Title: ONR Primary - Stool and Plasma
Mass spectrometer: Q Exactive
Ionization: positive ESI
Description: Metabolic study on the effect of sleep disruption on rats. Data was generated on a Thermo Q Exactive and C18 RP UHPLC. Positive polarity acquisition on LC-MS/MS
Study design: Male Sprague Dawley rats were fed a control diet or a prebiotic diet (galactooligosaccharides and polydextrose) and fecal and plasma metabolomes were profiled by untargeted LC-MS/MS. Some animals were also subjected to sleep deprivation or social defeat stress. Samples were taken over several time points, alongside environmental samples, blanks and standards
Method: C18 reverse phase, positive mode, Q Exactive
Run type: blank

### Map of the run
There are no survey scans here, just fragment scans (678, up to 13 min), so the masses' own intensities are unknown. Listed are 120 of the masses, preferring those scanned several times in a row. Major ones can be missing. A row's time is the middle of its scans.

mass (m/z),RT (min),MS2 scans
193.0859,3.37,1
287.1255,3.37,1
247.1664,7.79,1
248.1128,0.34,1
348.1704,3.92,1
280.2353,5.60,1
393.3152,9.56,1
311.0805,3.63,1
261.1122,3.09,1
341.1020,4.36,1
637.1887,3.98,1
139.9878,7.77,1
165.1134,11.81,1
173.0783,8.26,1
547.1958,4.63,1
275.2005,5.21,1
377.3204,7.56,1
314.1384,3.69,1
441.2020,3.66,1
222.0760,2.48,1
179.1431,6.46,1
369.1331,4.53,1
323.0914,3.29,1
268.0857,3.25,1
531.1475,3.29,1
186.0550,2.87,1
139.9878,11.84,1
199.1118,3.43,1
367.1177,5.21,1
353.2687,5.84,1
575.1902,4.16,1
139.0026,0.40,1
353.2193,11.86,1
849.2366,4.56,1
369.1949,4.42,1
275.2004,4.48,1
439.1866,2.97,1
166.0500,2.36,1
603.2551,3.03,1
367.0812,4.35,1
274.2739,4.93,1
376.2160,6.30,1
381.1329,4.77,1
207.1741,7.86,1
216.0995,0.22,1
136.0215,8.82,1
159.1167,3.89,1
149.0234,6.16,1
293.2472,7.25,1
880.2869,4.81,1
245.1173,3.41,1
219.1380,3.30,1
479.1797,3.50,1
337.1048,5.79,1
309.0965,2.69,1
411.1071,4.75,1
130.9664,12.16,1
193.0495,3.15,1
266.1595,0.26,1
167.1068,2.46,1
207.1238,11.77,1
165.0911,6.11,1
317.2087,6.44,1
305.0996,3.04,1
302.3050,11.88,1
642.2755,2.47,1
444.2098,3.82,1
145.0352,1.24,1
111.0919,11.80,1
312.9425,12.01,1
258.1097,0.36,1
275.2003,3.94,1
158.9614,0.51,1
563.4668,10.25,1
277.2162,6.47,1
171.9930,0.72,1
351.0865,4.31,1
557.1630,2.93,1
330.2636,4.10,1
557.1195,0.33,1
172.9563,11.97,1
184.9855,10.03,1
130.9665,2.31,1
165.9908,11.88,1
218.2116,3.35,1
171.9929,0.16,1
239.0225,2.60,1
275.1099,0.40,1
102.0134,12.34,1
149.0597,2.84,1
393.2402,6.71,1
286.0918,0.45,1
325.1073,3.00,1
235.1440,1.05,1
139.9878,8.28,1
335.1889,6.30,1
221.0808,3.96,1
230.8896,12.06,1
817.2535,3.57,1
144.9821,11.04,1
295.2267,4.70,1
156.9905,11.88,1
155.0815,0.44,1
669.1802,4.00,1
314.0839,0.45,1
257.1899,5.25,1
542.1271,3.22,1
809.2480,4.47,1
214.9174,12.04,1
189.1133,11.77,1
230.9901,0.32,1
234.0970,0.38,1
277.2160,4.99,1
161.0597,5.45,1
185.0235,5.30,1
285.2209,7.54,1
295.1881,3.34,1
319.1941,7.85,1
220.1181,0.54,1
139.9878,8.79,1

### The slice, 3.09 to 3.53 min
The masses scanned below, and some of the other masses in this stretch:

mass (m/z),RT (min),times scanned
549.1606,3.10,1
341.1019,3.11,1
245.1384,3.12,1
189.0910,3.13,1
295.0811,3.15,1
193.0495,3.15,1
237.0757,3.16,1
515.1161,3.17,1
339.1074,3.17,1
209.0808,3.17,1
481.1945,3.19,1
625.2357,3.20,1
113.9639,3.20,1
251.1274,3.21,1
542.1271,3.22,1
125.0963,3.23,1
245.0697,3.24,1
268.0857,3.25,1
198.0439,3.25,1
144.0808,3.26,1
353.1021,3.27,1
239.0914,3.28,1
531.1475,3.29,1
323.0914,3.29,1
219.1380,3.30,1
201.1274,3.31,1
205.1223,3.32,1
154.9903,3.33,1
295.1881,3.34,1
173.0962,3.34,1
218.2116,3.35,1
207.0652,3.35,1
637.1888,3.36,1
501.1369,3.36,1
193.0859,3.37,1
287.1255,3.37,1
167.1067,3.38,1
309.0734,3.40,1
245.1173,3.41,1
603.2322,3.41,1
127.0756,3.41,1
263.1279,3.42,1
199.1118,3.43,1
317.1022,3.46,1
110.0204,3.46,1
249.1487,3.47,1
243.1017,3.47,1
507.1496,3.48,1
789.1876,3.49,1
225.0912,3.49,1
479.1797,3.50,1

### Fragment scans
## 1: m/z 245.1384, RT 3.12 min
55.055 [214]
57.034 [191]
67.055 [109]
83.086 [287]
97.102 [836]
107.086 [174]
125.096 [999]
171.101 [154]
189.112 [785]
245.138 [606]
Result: Level 3: related to the [M+H]+ ion of Diethyl 2-methyl-3-oxosuccinate, CCOC(=O)C(=O)C(C)C(=O)OCC, with +C3H6 (+42.0470 Da). Likely C12H20O5, observed as [M+H]+. The link is tentative.
Peaks: 245.138 C12H21O5+ precursor | 189.112 C9H17O4+ (loss of C3H4O) | 171.101 C9H15O3+ (loss of C3H6O2) | 125.096 C8H13O+ | 107.086 C8H11+ | 97.102 C7H13+ | 83.086 C6H11+ | 67.055 C5H7+ | 57.034 C3H5O+ | 55.055 C4H7+

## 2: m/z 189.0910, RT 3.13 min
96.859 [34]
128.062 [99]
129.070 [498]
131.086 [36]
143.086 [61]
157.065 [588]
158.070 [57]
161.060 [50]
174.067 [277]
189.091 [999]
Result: The ion is C12H13O2+. (p = 1.00).
Peaks: 189.091 C12H13O2+ precursor | 174.067 C11H10O2+• | 161.060 C10H9O2+ (loss of C2H4) | 157.065 C11H9O+ (loss of CH4O) | 143.086 C11H11+ (loss of CH2O2) | 131.086 C10H11+ (loss of C2H2O2) | 129.070 C10H9+ (loss of C2H4O2) | 128.062 C10H8+•

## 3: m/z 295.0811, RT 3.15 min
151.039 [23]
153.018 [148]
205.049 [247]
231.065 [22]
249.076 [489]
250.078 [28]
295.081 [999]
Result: Likely formula C14H14O7 ([M+H]+, ion C14H15O7+). (p = 0.98).
Chance of each structure for C14H14O7 [M+H]+: O=C(O)C(O)CCCc1cc(=O)c2c(O)cc(O)cc2o1 (in silico), p=15% | other, p=85%
Peaks: 295.081 C14H15O7+ precursor | 249.076 C13H13O5+ (loss of CH2O2) | 231.065 C13H11O4+ (loss of CH2O2 + H2O) | 205.049 C11H9O4+ (loss of C3H6O3) | 153.018 C7H5O4+ | 151.039 C8H7O3+

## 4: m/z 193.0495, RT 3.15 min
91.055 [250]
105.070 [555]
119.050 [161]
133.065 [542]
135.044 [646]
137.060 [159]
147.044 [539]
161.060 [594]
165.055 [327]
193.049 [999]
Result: The ion is C10H9O4+. Possibly formed in the source. (p = 0.99).
Peaks: 193.049 C10H9O4+ precursor | 165.055 C9H9O3+ (loss of CO) | 147.044 C9H7O2+ (loss of CH2O2) | 137.060 C8H9O2+ (loss of C2O2) | 135.044 C8H7O2+ (loss of C2H2O2) | 119.050 C8H7O+ (loss of C2H2O3) | 105.070 C8H9+ (loss of C2O4) | 91.055 C7H7+

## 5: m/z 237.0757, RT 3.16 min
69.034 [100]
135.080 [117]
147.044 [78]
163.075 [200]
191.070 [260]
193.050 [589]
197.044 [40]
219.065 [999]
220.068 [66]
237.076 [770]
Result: [M+H]+ of C12H12O5; best candidate, uncertain: Radicinin, CC=Cc1cc2c(c(=O)o1)C(=O)C(O)C(C)O2. (p = 0.65).
Chance of each structure for C12H12O5 [M+H]+: Radicinin, CC=Cc1cc2c(c(=O)o1)C(=O)C(O)C(C)O2, p=65% | other, p=35%
Peaks: 237.076 C12H13O5+ precursor | 219.065 C12H11O4+ (loss of H2O) | 197.044 C9H9O5+ (loss of C3H4) | 193.050 C10H9O4+ (loss of C2H4O) | 191.070 C11H11O3+ (loss of CH2O2) | 163.075 C10H11O2+ (loss of C2H2O3) | 147.044 C9H7O2+ (loss of C3H6O3) | 135.080 C9H11O+ | 69.034 C4H5O+

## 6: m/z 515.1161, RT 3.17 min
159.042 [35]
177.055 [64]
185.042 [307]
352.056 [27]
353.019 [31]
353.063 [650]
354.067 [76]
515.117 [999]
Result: Likely formula C23H24O12 ([M+Na]+, ion C23H24NaO12+). (p = 0.95).
Peaks: 515.117 C23H24NaO12+ precursor | 353.063 C17H14NaO7+ | 185.042 C6H10NaO5+ | 177.055 C10H9O3+ | 159.042 C8H8NaO2+

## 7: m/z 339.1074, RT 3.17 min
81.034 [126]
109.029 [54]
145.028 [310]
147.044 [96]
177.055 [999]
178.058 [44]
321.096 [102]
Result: The ion is C16H19O8+. (p = 1.00).
Peaks: 177.055 C10H9O3+ | 147.044 C9H7O2+ | 145.028 C9H5O2+ | 109.029 C6H5O2+ | 81.034 C5H5O+

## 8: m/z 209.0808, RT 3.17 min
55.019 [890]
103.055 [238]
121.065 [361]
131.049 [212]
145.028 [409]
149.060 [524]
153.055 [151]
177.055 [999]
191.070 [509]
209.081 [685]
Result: Level 2: Sinapaldehyde | C11H12O4 | [M+H]+ | COc1cc(C=CC=O)cc(OC)c1O.
Peaks: 209.081 C11H13O4+ precursor | 191.070 C11H11O3+ (loss of H2O) | 177.055 C10H9O3+ feruloyl acylium | 153.055 C8H9O3+ (piece *c1cc(OC)c(O)c(OC)c1) | 149.060 C9H9O2+ (loss of C2H4O2) | 145.028 C9H5O2+ | 131.049 C9H7O+ (loss of C2H6O3) | 121.065 C8H9O+ (loss of C3H4O3) | 103.055 C8H7+ | 55.019 C3H3O+

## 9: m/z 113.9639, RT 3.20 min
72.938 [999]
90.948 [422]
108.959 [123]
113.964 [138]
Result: Likely iron adduct ion: FeC2H4NO+. (p = 0.97)

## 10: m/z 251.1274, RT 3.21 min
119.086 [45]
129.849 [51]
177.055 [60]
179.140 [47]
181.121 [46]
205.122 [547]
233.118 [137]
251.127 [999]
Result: Likely formula C14H18O4 ([M+H]+, ion C14H19O4+). (p = 0.81).
Chance of each structure for C14H18O4 [M+H]+: Trolox, Cc1c(C)c2c(c(C)c1O)CCC(C)(C(=O)O)O2, p=21% | other, p=79%
Peaks: 251.127 C14H19O4+ precursor | 233.118 C14H17O3+ (loss of H2O) | 205.122 C13H17O2+ (loss of CH2O2) | 177.055 C10H9O3+ (loss of C4H10O) | 119.086 C9H11+

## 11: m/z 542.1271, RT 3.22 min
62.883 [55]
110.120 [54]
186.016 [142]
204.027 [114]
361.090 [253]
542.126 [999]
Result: Ranked ion formulas (unconfirmed): C24H25NNaO12+ 0.50. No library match.

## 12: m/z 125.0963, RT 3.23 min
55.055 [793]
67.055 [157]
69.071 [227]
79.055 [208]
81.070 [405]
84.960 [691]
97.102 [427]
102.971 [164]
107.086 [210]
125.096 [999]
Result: Likely formula C8H12O ([M+H]+, ion C8H13O+). (p = 0.79).
Peaks: 125.096 C8H13O+ precursor | 107.086 C8H11+ (loss of H2O) | 97.102 C7H13+ (loss of CO) | 81.070 C6H9+ (loss of C2H4O) | 79.055 C6H7+ (loss of C2H6O) | 69.071 C5H9+ (loss of C3H4O) | 67.055 C5H7+ (loss of C3H6O) | 55.055 C4H7+ (loss of C4H6O)

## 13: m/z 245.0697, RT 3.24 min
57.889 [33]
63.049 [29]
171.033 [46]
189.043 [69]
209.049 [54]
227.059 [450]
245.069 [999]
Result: Reads as metal adduct ion. (p = 0.92)

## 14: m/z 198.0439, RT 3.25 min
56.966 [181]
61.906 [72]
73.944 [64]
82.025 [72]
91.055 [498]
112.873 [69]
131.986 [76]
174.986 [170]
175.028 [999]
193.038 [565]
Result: Reads as metal adduct ion. (p = 0.65)

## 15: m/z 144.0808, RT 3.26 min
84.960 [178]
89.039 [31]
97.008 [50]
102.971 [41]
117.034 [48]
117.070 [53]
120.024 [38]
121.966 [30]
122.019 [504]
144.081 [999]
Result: The ion is C10H10N+. Another ion of the same compound would help confirm this.

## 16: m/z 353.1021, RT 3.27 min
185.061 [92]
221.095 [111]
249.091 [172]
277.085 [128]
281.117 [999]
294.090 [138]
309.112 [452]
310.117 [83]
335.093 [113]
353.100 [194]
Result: Likely formula C20H16O6 ([M+H]+, ion C20H17O6+). (p = 0.83).
Peaks: 353.100 C20H17O6+ precursor | 335.093 C20H15O5+ (loss of H2O) | 309.112 C19H17O4+ (loss of CO2) | 294.090 C18H14O4+• | 281.117 C18H17O3+ (loss of C2O3) | 249.091 C17H13O2+ | 185.061 C12H9O2+

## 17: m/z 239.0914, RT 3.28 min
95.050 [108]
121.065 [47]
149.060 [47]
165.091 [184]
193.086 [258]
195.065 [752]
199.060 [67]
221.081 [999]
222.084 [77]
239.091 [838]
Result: Likely formula C12H14O5 ([M+H]+, ion C12H15O5+). (p = 0.98).
Chance of each structure for C12H14O5 [M+H]+: CCCc1cc2c(c(=O)o1)C(=O)C(O)C(C)O2, p=18% | CC=Cc1cc2c(c(=O)o1)C(O)C(C(C)O)O2, p=16% | other, p=66%
Peaks: 239.091 C12H15O5+ precursor | 221.081 C12H13O4+ (loss of H2O) | 199.060 C9H11O5+ (loss of C3H4) | 195.065 C10H11O4+ (loss of C2H4O) | 193.086 C11H13O3+ (loss of CH2O2) | 165.091 C10H13O2+ (loss of C2H2O3) | 149.060 C9H9O2+ (loss of C3H6O3) | 121.065 C8H9O+ | 95.050 C6H7O+

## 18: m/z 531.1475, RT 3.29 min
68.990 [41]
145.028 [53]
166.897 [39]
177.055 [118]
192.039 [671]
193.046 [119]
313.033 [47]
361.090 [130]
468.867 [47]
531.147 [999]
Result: Likely formula C24H28O12 ([M+Na]+, ion C24H28NaO12+). (p = 0.95).
Chance of each structure for C24H28O12 [M+Na]+: COc1cc(C=CC(=O)OCC2OC(Oc3c(OC)cc(O)cc3OC)C(O)C(O)C2O)ccc1O (in silico), p=16% | other, p=84%
Peaks: 531.147 C24H28NaO12+ precursor | 361.090 C16H18NaO8+ | 313.033 C14H10NaO7+ | 193.046 C8H10NaO4+ | 192.039 C8H9NaO4+• | 177.055 C10H9O3+ | 145.028 C9H5O2+

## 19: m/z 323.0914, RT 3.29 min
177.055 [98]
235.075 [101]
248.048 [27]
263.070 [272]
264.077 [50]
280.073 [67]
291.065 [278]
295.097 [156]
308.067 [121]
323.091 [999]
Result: The ion is C19H15O5+. (p = 1.00).
Peaks: 323.091 C19H15O5+ precursor | 295.097 C18H15O4+ (loss of CO) | 291.065 C18H11O4+ (loss of CH4O) | 280.073 C17H12O4+• | 263.070 C17H11O3+ (loss of C2H4O2) | 235.075 C16H11O2+ (loss of C3H4O3) | 177.055 C10H9O3+

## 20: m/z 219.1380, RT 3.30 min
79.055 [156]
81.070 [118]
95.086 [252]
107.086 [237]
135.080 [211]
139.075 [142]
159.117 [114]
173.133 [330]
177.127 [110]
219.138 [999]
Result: The ion is C14H19O2+. (p = 1.00).
Peaks: 219.138 C14H19O2+ precursor | 177.127 C12H17O+ (loss of C2H2O) | 173.133 C13H17+ (loss of CH2O2) | 159.117 C12H15+ (loss of C2H4O2) | 139.075 C8H11O2+ (loss of C6H8) | 135.080 C9H11O+ (loss of C5H8O) | 107.086 C8H11+ | 95.086 C7H11+ | 81.070 C6H9+ | 79.055 C6H7+

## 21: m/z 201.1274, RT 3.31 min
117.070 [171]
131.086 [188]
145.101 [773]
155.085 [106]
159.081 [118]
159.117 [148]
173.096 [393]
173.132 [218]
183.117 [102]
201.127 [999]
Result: The ion is C14H17O+. (p = 1.00).
Peaks: 201.127 C14H17O+ precursor | 183.117 C14H15+ (loss of H2O) | 173.132 C13H17+ (loss of CO) | 173.096 C12H13O+ (loss of C2H4) | 159.117 C12H15+ (loss of C2H2O) | 159.081 C11H11O+ (loss of C3H6) | 155.085 C12H11+ (loss of C2H6O) | 145.101 C11H13+ (loss of C3H4O) | 131.086 C10H11+ (loss of C4H6O) | 117.070 C9H9+ (loss of C5H8O)

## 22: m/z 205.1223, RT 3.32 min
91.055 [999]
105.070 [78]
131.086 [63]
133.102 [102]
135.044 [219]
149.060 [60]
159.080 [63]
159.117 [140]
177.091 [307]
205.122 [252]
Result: The ion is C13H17O2+. (p = 0.99).
Peaks: 205.122 C13H17O2+ precursor | 177.091 C11H13O2+ (loss of C2H4) | 159.117 C12H15+ (loss of CH2O2) | 159.080 C11H11O+ (loss of C2H6O) | 149.060 C9H9O2+ (loss of C4H8) | 135.044 C8H7O2+ (loss of C5H10) | 133.102 C10H13+ (loss of C3H4O2) | 131.086 C10H11+ (loss of C3H6O2) | 105.070 C8H9+ | 91.055 C7H7+

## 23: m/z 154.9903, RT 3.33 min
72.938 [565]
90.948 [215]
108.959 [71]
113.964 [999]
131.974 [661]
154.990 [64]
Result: Reads as inorganic or metal-containing ion. (p = 0.80)

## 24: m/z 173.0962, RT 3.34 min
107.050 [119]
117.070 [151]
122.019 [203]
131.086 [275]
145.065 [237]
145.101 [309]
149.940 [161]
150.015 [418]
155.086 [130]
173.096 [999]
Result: The ion is C12H13O+. (p = 1.00).
Peaks: 173.096 C12H13O+ precursor | 155.086 C12H11+ (loss of H2O) | 145.101 C11H13+ (loss of CO) | 145.065 C10H9O+ (loss of C2H4) | 131.086 C10H11+ (loss of C2H2O) | 117.070 C9H9+ (loss of C3H4O) | 107.050 C7H7O+ (loss of C5H6)

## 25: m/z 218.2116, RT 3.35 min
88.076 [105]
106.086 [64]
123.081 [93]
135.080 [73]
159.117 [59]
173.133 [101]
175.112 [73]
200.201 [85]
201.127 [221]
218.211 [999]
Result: The ion is C12H28NO2+.

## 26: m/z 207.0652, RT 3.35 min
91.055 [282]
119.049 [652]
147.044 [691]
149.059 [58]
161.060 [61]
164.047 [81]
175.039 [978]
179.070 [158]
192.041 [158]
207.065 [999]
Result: [M+H-H2O]+ of Sinapic acid (C11H12O5); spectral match. COc1cc(C=CC(=O)O)cc(OC)c1O.
Peaks: 207.065 C11H11O4+ precursor | 192.041 C10H8O4+• | 179.070 C10H11O3+ (loss of CO) | 175.039 C10H7O3+ (loss of CH4O) | 147.044 C9H7O2+ coumaroyl acylium | 119.049 C8H7O+ (loss of C3H4O3) | 91.055 C7H7+ benzyl/tropylium

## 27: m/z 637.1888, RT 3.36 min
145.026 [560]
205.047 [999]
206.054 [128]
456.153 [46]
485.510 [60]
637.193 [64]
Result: Likely formula C31H34O13 ([M+Na]+, ion C31H34NaO13+). (p = 0.80).
Peaks: 637.193 C31H34NaO13+ precursor | 206.054 C9H11NaO4+• | 205.047 C9H10NaO4+ | 145.026 C7H6NaO2+

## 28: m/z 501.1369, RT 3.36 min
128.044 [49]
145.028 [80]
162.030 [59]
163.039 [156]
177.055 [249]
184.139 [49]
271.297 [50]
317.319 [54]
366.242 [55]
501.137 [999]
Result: Likely formula C23H26O11 ([M+Na]+, ion C23H26NaO11+). (p = 0.79).
Peaks: 501.137 C23H26NaO11+ precursor | 177.055 C10H9O3+ | 163.039 C9H7O3+ | 162.030 C7H7NaO3+• | 145.028 C9H5O2+

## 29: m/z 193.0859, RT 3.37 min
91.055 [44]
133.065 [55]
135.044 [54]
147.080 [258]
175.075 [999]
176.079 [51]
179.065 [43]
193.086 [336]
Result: Likely formula C11H12O3 ([M+H]+, ion C11H13O3+). (p = 0.97).
Chance of each structure for C11H12O3 [M+H]+: 5-Methylmellein, Cc1ccc(O)c2c1CC(C)OC2=O, p=13% | 8-methoxy-3-methyl-3,4-dihydro-1H-2-benzopyran-1-one, COc1cccc2c1C(=O)OC(C)C2, p=13% | 8-hydroxy-3,7-dimethyl-3,4-dihydroisochromen-1-one, Cc1ccc2c(c1O)C(=O)OC(C)C2, p=5% | 8-hydroxy-3,6-dimethyl-3,4-dihydroisochromen-1-one, Cc1cc(O)c2c(c1)CC(C)OC2=O, p=5% | other, p=64%
Peaks: 193.086 C11H13O3+ precursor | 175.075 C11H11O2+ (loss of H2O) | 147.080 C10H11O+ (loss of CH2O2) | 135.044 C8H7O2+ (loss of C3H6O) | 133.065 C9H9O+ (loss of C2H4O2) | 91.055 C7H7+

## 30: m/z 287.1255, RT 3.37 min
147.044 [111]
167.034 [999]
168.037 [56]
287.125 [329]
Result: Likely formula C15H20O4 ([M+Na]+, ion C15H20NaO4+). (p = 0.72).
Peaks: 287.125 C15H20NaO4+ precursor | 167.034 C8H7O4+ | 147.044 C9H7O2+

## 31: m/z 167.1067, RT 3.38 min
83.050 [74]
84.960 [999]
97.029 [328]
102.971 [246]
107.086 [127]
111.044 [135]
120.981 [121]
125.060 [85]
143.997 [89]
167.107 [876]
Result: The ion is C10H15O2+.

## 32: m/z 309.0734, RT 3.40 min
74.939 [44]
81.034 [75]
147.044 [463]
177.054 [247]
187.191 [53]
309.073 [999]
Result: Likely formula C16H14O5 ([M+Na]+, ion C16H14NaO5+). Another ion of the same compound would help confirm this. (p = 0.91).
Peaks: 309.073 C16H14NaO5+ precursor | 177.054 C10H9O3+ | 147.044 C9H7O2+ | 81.034 C5H5O+

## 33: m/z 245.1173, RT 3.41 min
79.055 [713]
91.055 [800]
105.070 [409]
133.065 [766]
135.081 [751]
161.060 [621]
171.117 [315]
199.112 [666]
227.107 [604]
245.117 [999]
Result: The ion is C15H17O3+. (p = 1.00).
Peaks: 245.117 C15H17O3+ precursor | 227.107 C15H15O2+ (loss of H2O) | 199.112 C14H15O+ (loss of CH2O2) | 171.117 C13H15+ (loss of C2H2O3) | 161.060 C10H9O2+ (loss of C5H8O) | 135.081 C9H11O+ | 133.065 C9H9O+ | 105.070 C8H9+ | 91.055 C7H7+ | 79.055 C6H7+

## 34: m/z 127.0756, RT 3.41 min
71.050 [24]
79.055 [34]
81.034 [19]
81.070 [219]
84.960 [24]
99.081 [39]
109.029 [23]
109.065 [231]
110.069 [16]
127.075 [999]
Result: Likely formula C7H10O2 ([M+H]+, ion C7H11O2+). (p = 0.92).
Chance of each structure for C7H10O2 [M+H]+: CC1CC(C)C(=O)C1=O, p=15% | 1-Cyclohexene-1-carboxylic acid, O=C(O)C1=CCCCC1, p=11% | 3,4-Dimethyl-1,2-cyclopentanedione, CC1CC(=O)C(=O)C1C, p=5% | 3-Methyl-1,2-cyclohexanedione, CC1CCCC(=O)C1=O, p=5% | 3,3-dimethylcyclopentane-1,2-dione, CC1(C)CCC(=O)C1=O, p=3% | other, p=61%
Peaks: 127.075 C7H11O2+ precursor | 109.065 C7H9O+ (loss of H2O) | 99.081 C6H11O+ (loss of CO) | 81.070 C6H9+ (loss of CH2O2) | 81.034 C5H5O+ (loss of C2H6O) | 79.055 C6H7+ (loss of CH4O2) | 71.050 C4H7O+ (loss of C3H4O)

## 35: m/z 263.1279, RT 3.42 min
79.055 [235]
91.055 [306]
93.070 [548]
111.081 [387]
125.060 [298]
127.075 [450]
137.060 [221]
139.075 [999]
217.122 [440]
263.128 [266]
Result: The ion is C15H19O4+. (p = 1.00).
Peaks: 263.128 C15H19O4+ precursor | 217.122 C14H17O2+ (loss of CH2O2) | 139.075 C8H11O2+ | 137.060 C8H9O2+ | 127.075 C7H11O2+ | 125.060 C7H9O2+ | 111.081 C7H11O+ | 93.070 C7H9+ | 91.055 C7H7+ | 79.055 C6H7+

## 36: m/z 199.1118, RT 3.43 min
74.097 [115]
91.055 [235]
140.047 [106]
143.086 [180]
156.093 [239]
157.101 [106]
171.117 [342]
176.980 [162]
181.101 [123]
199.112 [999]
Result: The ion is C14H15O+. (p = 1.00).
Peaks: 199.112 C14H15O+ precursor | 181.101 C14H13+ (loss of H2O) | 171.117 C13H15+ (loss of CO) | 157.101 C12H13+ (loss of C2H2O) | 156.093 C12H12+• | 143.086 C11H11+ (loss of C3H4O) | 91.055 C7H7+

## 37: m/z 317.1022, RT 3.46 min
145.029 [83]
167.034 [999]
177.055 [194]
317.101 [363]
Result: Likely formula C17H16O6 ([M+H]+, ion C17H17O6+). (p = 0.99).
Chance of each structure for C17H16O6 [M+H]+: COc1cc(O)c(C(=O)C=Cc2ccc(O)c(OC)c2)c(O)c1, p=10% | Eriodictyol 7,3'-dimethyl ether, COc1cc(O)c2c(c1)OC(c1ccc(O)c(OC)c1)CC2=O, p=8% | other, p=82%
Peaks: 317.101 C17H17O6+ precursor | 177.055 C10H9O3+ | 167.034 C8H7O4+ | 145.029 C9H5O2+

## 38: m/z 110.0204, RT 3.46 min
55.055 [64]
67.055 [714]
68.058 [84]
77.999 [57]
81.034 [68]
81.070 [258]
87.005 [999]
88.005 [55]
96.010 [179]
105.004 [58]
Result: Reads as inorganic or metal-containing ion. A better scan would help confirm this. (p = 0.90)

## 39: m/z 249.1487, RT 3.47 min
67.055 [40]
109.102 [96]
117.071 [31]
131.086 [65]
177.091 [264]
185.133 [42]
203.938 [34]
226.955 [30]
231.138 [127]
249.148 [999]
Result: Likely formula C15H20O3 ([M+H]+, ion C15H21O3+). (p = 0.82).
Peaks: 249.148 C15H21O3+ precursor | 231.138 C15H19O2+ (loss of H2O) | 185.133 C14H17+ (loss of CH2O2 + H2O) | 177.091 C11H13O2+ (loss of C4H8O) | 131.086 C10H11+ | 117.071 C9H9+ | 109.102 C8H13+ | 67.055 C5H7+

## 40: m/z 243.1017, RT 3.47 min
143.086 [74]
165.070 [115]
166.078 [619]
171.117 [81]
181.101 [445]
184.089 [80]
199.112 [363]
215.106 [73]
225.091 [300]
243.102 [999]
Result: The ion is C15H15O3+. (p = 1.00). Class: Benzene and substituted derivatives.
Peaks: 243.102 C15H15O3+ precursor | 225.091 C15H13O2+ (loss of H2O) | 215.106 C14H15O2+ (loss of CO) | 199.112 C14H15O+ (loss of CO2) | 184.089 C13H12O+• | 181.101 C14H13+ (loss of CH2O3) | 171.117 C13H15+ (loss of C2O3) | 166.078 C13H10+• | 165.070 C13H9+ (loss of C2H6O3) | 143.086 C11H11+

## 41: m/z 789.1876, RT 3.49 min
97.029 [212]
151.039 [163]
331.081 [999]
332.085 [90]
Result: Best ion formula, uncertain: C36H37O20+. (p = 0.83).
Peaks: 331.081 C17H15O7+ | 151.039 C8H7O3+ | 97.029 C5H5O2+

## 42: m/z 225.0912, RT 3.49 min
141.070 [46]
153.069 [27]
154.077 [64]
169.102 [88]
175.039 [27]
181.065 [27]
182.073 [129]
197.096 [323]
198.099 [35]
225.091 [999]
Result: The ion is C15H13O2+. (p = 1.00).
Peaks: 225.091 C15H13O2+ precursor | 197.096 C14H13O+ (loss of CO) | 182.073 C13H10O+• | 181.065 C13H9O+ (loss of C2H4O) | 169.102 C13H13+ (loss of C2O2) | 154.077 C12H10+• | 153.069 C12H9+ (loss of C3H4O2) | 141.070 C11H9+ (loss of C4H4O2)

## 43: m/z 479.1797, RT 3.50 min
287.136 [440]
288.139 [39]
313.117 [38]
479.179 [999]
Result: Likely formula C24H28N2O7 ([M+Na]+, ion C24H28N2NaO7+). (p = 0.89).
Peaks: 479.179 C24H28N2NaO7+ precursor | 313.117 C15H18N2NaO4+ | 287.136 C14H20N2NaO3+

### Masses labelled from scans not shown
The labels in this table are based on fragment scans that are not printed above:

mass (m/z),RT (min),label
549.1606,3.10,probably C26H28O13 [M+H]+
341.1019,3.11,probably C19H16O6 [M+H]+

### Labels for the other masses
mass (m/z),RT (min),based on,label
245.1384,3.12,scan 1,probably C12H20O5 [M+H]+
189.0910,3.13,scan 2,C12H13O2+
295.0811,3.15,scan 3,probably C14H14O7 [M+H]+
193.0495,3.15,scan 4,C10H9O4+
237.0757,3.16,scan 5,"tentatively Radicinin, C12H12O5 [M+H]+"
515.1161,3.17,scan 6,probably C23H24O12 [M+Na]+
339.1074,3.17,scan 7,C16H19O8+
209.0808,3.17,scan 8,"putatively Sinapaldehyde, C11H12O4 [M+H]+"
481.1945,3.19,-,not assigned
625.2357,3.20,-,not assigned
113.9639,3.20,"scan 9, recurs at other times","probably an iron adduct ion (perhaps background, or a peak's tail)"
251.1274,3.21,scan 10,probably C14H18O4 [M+H]+
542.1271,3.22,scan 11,not assigned
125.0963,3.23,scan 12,probably C8H12O [M+H]+
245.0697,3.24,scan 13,probably a metal adduct ion
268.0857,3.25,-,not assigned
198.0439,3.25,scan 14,probably a metal adduct ion
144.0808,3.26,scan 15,probably C10H10N+
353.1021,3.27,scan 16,probably C20H16O6 [M+H]+
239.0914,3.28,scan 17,probably C12H14O5 [M+H]+
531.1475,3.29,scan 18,probably C24H28O12 [M+Na]+
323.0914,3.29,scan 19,C19H15O5+
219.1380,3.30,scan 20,C14H19O2+
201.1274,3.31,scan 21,C14H17O+
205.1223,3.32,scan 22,C13H17O2+
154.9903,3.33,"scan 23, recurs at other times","probably an inorganic or metal-containing ion (perhaps background, or a peak's tail)"
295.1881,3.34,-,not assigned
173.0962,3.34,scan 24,C12H13O+
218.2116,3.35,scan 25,probably C12H28NO2+
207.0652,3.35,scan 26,"putatively Sinapic acid, C11H12O5 [M+H-H2O]+"
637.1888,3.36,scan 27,probably C31H34O13 [M+Na]+
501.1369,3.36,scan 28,probably C23H26O11 [M+Na]+
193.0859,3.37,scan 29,probably C11H12O3 [M+H]+
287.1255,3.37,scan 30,probably C15H20O4 [M+Na]+
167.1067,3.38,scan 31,probably C10H15O2+
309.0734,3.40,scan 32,probably C16H14O5 [M+Na]+
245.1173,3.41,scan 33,C15H17O3+
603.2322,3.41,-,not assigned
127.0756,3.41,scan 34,probably C7H10O2 [M+H]+
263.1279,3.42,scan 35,C15H19O4+
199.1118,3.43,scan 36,C14H15O+
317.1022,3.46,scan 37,probably C17H16O6 [M+H]+
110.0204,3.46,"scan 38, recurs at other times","probably an inorganic or metal-containing ion (perhaps background, or a peak's tail)"
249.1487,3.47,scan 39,probably C15H20O3 [M+H]+
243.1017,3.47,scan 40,C15H15O3+
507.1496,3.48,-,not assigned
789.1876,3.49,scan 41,tentatively C36H37O20+
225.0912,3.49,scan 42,C15H13O2+
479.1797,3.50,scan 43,probably C24H28N2O7 [M+Na]+